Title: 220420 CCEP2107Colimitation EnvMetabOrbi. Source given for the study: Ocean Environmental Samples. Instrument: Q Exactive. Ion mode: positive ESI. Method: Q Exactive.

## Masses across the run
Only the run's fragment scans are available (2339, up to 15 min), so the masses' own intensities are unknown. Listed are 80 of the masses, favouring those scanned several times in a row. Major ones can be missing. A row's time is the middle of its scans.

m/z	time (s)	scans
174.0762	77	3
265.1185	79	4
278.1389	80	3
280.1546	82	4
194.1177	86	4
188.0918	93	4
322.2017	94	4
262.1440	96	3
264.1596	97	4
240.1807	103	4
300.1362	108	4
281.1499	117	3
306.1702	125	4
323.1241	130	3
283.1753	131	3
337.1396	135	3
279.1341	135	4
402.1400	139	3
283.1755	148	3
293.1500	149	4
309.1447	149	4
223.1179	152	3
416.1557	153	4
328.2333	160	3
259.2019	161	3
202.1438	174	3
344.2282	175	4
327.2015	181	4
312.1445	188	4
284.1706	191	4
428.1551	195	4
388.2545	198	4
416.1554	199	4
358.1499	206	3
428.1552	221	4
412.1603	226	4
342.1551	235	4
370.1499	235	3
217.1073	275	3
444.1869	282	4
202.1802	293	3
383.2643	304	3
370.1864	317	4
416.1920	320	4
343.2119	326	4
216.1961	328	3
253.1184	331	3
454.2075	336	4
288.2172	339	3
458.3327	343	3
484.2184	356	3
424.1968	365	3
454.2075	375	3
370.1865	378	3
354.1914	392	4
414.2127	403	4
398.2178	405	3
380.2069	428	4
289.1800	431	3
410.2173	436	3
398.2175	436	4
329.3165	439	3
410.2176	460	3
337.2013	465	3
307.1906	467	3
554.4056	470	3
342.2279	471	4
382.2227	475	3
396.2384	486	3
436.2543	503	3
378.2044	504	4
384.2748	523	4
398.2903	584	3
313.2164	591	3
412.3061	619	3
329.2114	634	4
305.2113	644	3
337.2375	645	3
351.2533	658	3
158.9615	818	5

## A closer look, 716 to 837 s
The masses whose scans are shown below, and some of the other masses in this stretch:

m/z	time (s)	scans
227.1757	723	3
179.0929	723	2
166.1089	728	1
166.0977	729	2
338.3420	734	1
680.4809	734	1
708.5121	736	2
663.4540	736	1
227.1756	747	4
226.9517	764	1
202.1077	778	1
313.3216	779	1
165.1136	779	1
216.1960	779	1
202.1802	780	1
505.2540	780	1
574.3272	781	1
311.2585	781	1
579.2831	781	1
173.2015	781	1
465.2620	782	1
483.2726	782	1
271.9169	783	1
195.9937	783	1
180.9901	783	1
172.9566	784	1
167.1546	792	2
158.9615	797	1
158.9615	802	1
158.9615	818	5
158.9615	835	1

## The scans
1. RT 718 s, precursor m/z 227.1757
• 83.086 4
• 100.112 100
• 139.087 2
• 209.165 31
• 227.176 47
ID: [M+H]+ of C12H22N2O2; best candidate, uncertain: 1,8-diazacyclotetradecane-2,7-dione, O=C1CCCCC(=O)NCCCCCCN1. Estimated probability 0.65.
Assigned peaks: 100.112 C6H14N+; 209.165 C12H21N2O+ (loss of H2O); 227.176 C12H23N2O2+ (precursor)
Chance of each structure for C12H22N2O2 [M+H]+: 1,8-diazacyclotetradecane-2,7-dione, O=C1CCCCC(=O)NCCCCCCN1 (0.65); other (0.35)

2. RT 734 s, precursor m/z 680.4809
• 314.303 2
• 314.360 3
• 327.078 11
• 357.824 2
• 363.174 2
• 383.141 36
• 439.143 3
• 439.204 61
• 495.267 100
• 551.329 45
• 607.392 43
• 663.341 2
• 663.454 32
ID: [M+NH4]+ of C42H63O4P, probably Tris(2,4-di-tert-butylphenyl)phosphate, CC(C)(C)c1ccc(OP(=O)(Oc2ccc(C(C)(C)C)cc2C(C)(C)C)Oc2ccc(C(C)(C)C)cc2C(C)(C)C)c(C(C)(C)C)c1. Estimated probability 0.84. Likely class: Organic phosphoric acids and derivatives.
Assigned peaks: 327.078 C18H16O4P+; 383.141 C22H24O4P+; 439.204 C26H32O4P+; 495.267 C30H40O4P+; 551.329 C34H48O4P+; 607.392 C38H56O4P+ (loss of C4H11N); 663.454 C42H64O4P+ (loss of NH3)
Chance of each structure for C42H63O4P [M+NH4]+: Tris(2,4-di-tert-butylphenyl)phosphate, CC(C)(C)c1ccc(OP(=O)(Oc2ccc(C(C)(C)C)cc2C(C)(C)C)Oc2ccc(C(C)(C)C)cc2C(C)(C)C)c(C(C)(C)C)c1 (0.84); other (0.16)

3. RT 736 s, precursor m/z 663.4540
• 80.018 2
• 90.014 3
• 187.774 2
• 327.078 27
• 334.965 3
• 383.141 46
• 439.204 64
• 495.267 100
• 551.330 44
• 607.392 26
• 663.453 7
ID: Elutes with scan 2, and the two masses fit one molecule, C42H63O4P, as [M+NH4]+ there and [M+H]+ here. So this ion is probably C42H64O4P+.
Assigned peaks: 327.078 C18H16O4P+; 383.141 C22H24O4P+; 439.204 C26H32O4P+; 495.267 C30H40O4P+; 551.330 C34H48O4P+; 607.392 C38H56O4P+ (loss of C4H8); 663.453 C42H64O4P+ (precursor)

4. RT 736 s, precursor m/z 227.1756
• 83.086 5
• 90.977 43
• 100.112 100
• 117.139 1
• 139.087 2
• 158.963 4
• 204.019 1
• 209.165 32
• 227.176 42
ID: [M+H]+ of C12H22N2O2; best candidate, uncertain: 1,8-diazacyclotetradecane-2,7-dione, O=C1CCCCC(=O)NCCCCCCN1. Estimated probability 0.65.
Assigned peaks: 83.086 C6H11+; 100.112 C6H14N+; 209.165 C12H21N2O+ (loss of H2O); 227.176 C12H23N2O2+ (precursor)
Chance of each structure for C12H22N2O2 [M+H]+: 1,8-diazacyclotetradecane-2,7-dione, O=C1CCCCC(=O)NCCCCCCN1 (0.65); other (0.35)

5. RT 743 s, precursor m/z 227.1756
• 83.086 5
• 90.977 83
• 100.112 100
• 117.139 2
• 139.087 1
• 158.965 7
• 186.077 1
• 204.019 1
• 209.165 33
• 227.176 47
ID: [M+H]+ of C12H22N2O2; best candidate, uncertain: 1,8-diazacyclotetradecane-2,7-dione, O=C1CCCCC(=O)NCCCCCCN1. This scan alone may not settle the call. Estimated probability 0.59.
Assigned peaks: 83.086 C6H11+; 100.112 C6H14N+; 209.165 C12H21N2O+ (loss of H2O); 227.176 C12H23N2O2+ (precursor)
Chance of each structure for C12H22N2O2 [M+H]+: 1,8-diazacyclotetradecane-2,7-dione, O=C1CCCCC(=O)NCCCCCCN1 (0.59); other (0.41)

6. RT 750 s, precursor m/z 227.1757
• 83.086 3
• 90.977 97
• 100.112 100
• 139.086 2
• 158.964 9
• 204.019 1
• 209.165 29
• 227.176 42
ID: [M+H]+ of C12H22N2O2; best candidate, uncertain: 1,8-diazacyclotetradecane-2,7-dione, O=C1CCCCC(=O)NCCCCCCN1. This scan alone may not settle the call. Estimated probability 0.59.
Assigned peaks: 100.112 C6H14N+; 209.165 C12H21N2O+ (loss of H2O); 227.176 C12H23N2O2+ (precursor)
Chance of each structure for C12H22N2O2 [M+H]+: 1,8-diazacyclotetradecane-2,7-dione, O=C1CCCCC(=O)NCCCCCCN1 (0.59); other (0.41)

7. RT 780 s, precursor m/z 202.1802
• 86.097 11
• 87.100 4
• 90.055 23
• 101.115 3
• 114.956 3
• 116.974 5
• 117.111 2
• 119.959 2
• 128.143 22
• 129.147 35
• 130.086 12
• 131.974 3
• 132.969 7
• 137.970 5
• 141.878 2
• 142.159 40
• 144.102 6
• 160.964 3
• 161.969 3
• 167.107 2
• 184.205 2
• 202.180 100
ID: Tentatively CCCCCC(CC)NC(C)C(=O)O or a related isomer (C11H23NO2, [M+H]+). Estimated probability 0.61.
Assigned peaks: 86.097 C5H12N+; 90.055 C3H8NO2+; 128.143 C8H18N+ (loss of C3H6O2); 130.086 C6H12NO2+ (loss of C5H12); 142.159 C9H20N+ (loss of C2H4O2); 144.102 C7H14NO2+ (loss of C4H10); 202.180 C11H24NO2+ (precursor)
Chance of each structure for C11H23NO2 [M+H]+: CCCCCC(CC)NC(C)C(=O)O (0.36); other (0.64)

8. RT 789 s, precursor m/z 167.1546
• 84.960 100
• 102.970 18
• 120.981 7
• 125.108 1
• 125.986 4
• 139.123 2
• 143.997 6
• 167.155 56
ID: Tentative composition C10H19N2+. This spectrum alone may not be enough to confirm it. Some main peaks are unassigned, so the spectrum may be mixed.

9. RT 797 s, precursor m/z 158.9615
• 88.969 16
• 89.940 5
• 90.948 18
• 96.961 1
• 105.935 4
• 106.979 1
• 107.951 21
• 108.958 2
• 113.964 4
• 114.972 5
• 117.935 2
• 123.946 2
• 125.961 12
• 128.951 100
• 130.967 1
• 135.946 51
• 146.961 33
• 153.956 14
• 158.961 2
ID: Reads as salt cluster ion. Estimated probability 0.80.

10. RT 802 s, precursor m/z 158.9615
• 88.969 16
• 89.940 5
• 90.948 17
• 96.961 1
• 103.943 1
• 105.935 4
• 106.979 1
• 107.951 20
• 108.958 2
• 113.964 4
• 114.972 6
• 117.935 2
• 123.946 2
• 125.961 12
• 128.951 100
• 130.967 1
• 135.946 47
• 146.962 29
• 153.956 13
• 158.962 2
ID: Reads as salt cluster ion. Estimated probability 0.80.

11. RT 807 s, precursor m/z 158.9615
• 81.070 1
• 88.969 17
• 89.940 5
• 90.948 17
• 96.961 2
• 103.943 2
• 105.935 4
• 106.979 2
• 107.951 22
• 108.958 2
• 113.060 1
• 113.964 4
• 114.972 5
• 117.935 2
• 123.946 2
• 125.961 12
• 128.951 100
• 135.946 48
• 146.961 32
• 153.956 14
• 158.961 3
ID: Reads as salt cluster ion. Estimated probability 0.80.

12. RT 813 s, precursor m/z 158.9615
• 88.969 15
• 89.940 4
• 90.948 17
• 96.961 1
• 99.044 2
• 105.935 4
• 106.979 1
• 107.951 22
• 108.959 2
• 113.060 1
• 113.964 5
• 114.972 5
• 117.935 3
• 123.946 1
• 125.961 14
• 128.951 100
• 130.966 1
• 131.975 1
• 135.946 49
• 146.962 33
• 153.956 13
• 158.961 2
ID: Reads as salt cluster ion. Estimated probability 0.80.

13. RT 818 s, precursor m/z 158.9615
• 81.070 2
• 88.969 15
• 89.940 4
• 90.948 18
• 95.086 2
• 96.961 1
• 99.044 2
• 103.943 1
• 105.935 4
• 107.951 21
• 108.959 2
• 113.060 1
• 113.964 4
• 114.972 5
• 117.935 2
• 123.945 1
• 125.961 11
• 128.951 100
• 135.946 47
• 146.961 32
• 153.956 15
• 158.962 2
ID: Reads as salt cluster ion. Estimated probability 0.80.

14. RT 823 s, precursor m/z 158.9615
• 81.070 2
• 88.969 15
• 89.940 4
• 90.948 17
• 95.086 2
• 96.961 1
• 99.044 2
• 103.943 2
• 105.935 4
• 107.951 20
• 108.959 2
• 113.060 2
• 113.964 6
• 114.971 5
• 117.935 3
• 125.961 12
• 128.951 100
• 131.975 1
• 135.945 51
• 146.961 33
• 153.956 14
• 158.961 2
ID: Reads as salt cluster ion. Estimated probability 0.80.

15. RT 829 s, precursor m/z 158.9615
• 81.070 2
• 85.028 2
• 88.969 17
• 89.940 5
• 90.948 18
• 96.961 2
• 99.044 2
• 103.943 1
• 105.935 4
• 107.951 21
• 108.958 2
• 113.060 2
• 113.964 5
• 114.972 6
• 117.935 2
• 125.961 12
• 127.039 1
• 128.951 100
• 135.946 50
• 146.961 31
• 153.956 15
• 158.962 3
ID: Reads as salt cluster ion. Estimated probability 0.80.

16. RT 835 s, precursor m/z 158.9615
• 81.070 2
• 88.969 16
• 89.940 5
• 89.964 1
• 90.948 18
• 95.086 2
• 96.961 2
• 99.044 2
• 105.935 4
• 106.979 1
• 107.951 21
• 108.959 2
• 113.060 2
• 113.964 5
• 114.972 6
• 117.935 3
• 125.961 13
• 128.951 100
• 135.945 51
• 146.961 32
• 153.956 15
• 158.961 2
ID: Reads as salt cluster ion. Estimated probability 0.80.

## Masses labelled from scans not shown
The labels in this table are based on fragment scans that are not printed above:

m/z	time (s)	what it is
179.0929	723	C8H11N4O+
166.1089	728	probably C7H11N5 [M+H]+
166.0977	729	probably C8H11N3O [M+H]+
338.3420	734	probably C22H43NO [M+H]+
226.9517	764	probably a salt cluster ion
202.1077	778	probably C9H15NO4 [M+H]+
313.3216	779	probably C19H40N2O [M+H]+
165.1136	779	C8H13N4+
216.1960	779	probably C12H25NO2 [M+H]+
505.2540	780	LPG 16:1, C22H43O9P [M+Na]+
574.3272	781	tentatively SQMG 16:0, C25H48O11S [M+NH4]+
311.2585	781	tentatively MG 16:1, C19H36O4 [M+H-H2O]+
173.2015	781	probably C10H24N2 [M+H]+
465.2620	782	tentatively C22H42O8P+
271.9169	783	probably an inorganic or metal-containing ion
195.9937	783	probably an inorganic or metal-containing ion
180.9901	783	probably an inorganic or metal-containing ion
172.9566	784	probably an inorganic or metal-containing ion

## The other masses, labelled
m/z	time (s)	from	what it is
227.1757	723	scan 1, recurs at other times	tentatively 1,8-diazacyclotetradecane-2,7-dione, C12H22N2O2 [M+H]+, usually a lab contaminant (perhaps background, or a peak's tail)
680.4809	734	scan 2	likely Tris(2,4-di-tert-butylphenyl)phosphate, C42H63O4P [M+NH4]+, usually a lab contaminant
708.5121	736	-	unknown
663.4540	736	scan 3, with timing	probably [M+H]+ of the molecule that gives 680.4809 (likely Tris(2,4-di-tert-butylphenyl)phosphate), usually a lab contaminant
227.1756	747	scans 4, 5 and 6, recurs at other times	tentatively 1,8-diazacyclotetradecane-2,7-dione, C12H22N2O2 [M+H]+, usually a lab contaminant (perhaps background, or a peak's tail)
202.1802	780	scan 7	tentatively CCCCCC(CC)NC(C)C(=O)O or an isomer, C11H23NO2 [M+H]+
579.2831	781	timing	probably [M+Na]+ of the molecule that gives 574.3272 (tentatively SQMG 16:0)
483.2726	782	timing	probably [M+H]+ of the molecule that gives 505.2540 (LPG 16:1)
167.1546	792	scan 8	tentatively C10H19N2+ (the spectrum may be mixed)
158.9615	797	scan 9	probably a salt cluster ion
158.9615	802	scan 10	probably a salt cluster ion
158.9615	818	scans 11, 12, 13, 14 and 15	probably a salt cluster ion
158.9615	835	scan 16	probably a salt cluster ion

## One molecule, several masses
- At 734 s, 2 masses probably come from one molecule, likely Tris(2,4-di-tert-butylphenyl)phosphate (C42H63O4P), usually a lab contaminant: 680.4809 [M+NH4]+ and 663.4540 [M+H]+.
- At 780 s, 2 masses probably come from one molecule, LPG 16:1 (C22H43O9P): 505.2540 [M+Na]+ and 483.2726 [M+H]+.
- At 781 s, 2 masses probably come from one molecule, tentatively SQMG 16:0 (C25H48O11S): 574.3272 [M+NH4]+ and 579.2831 [M+Na]+.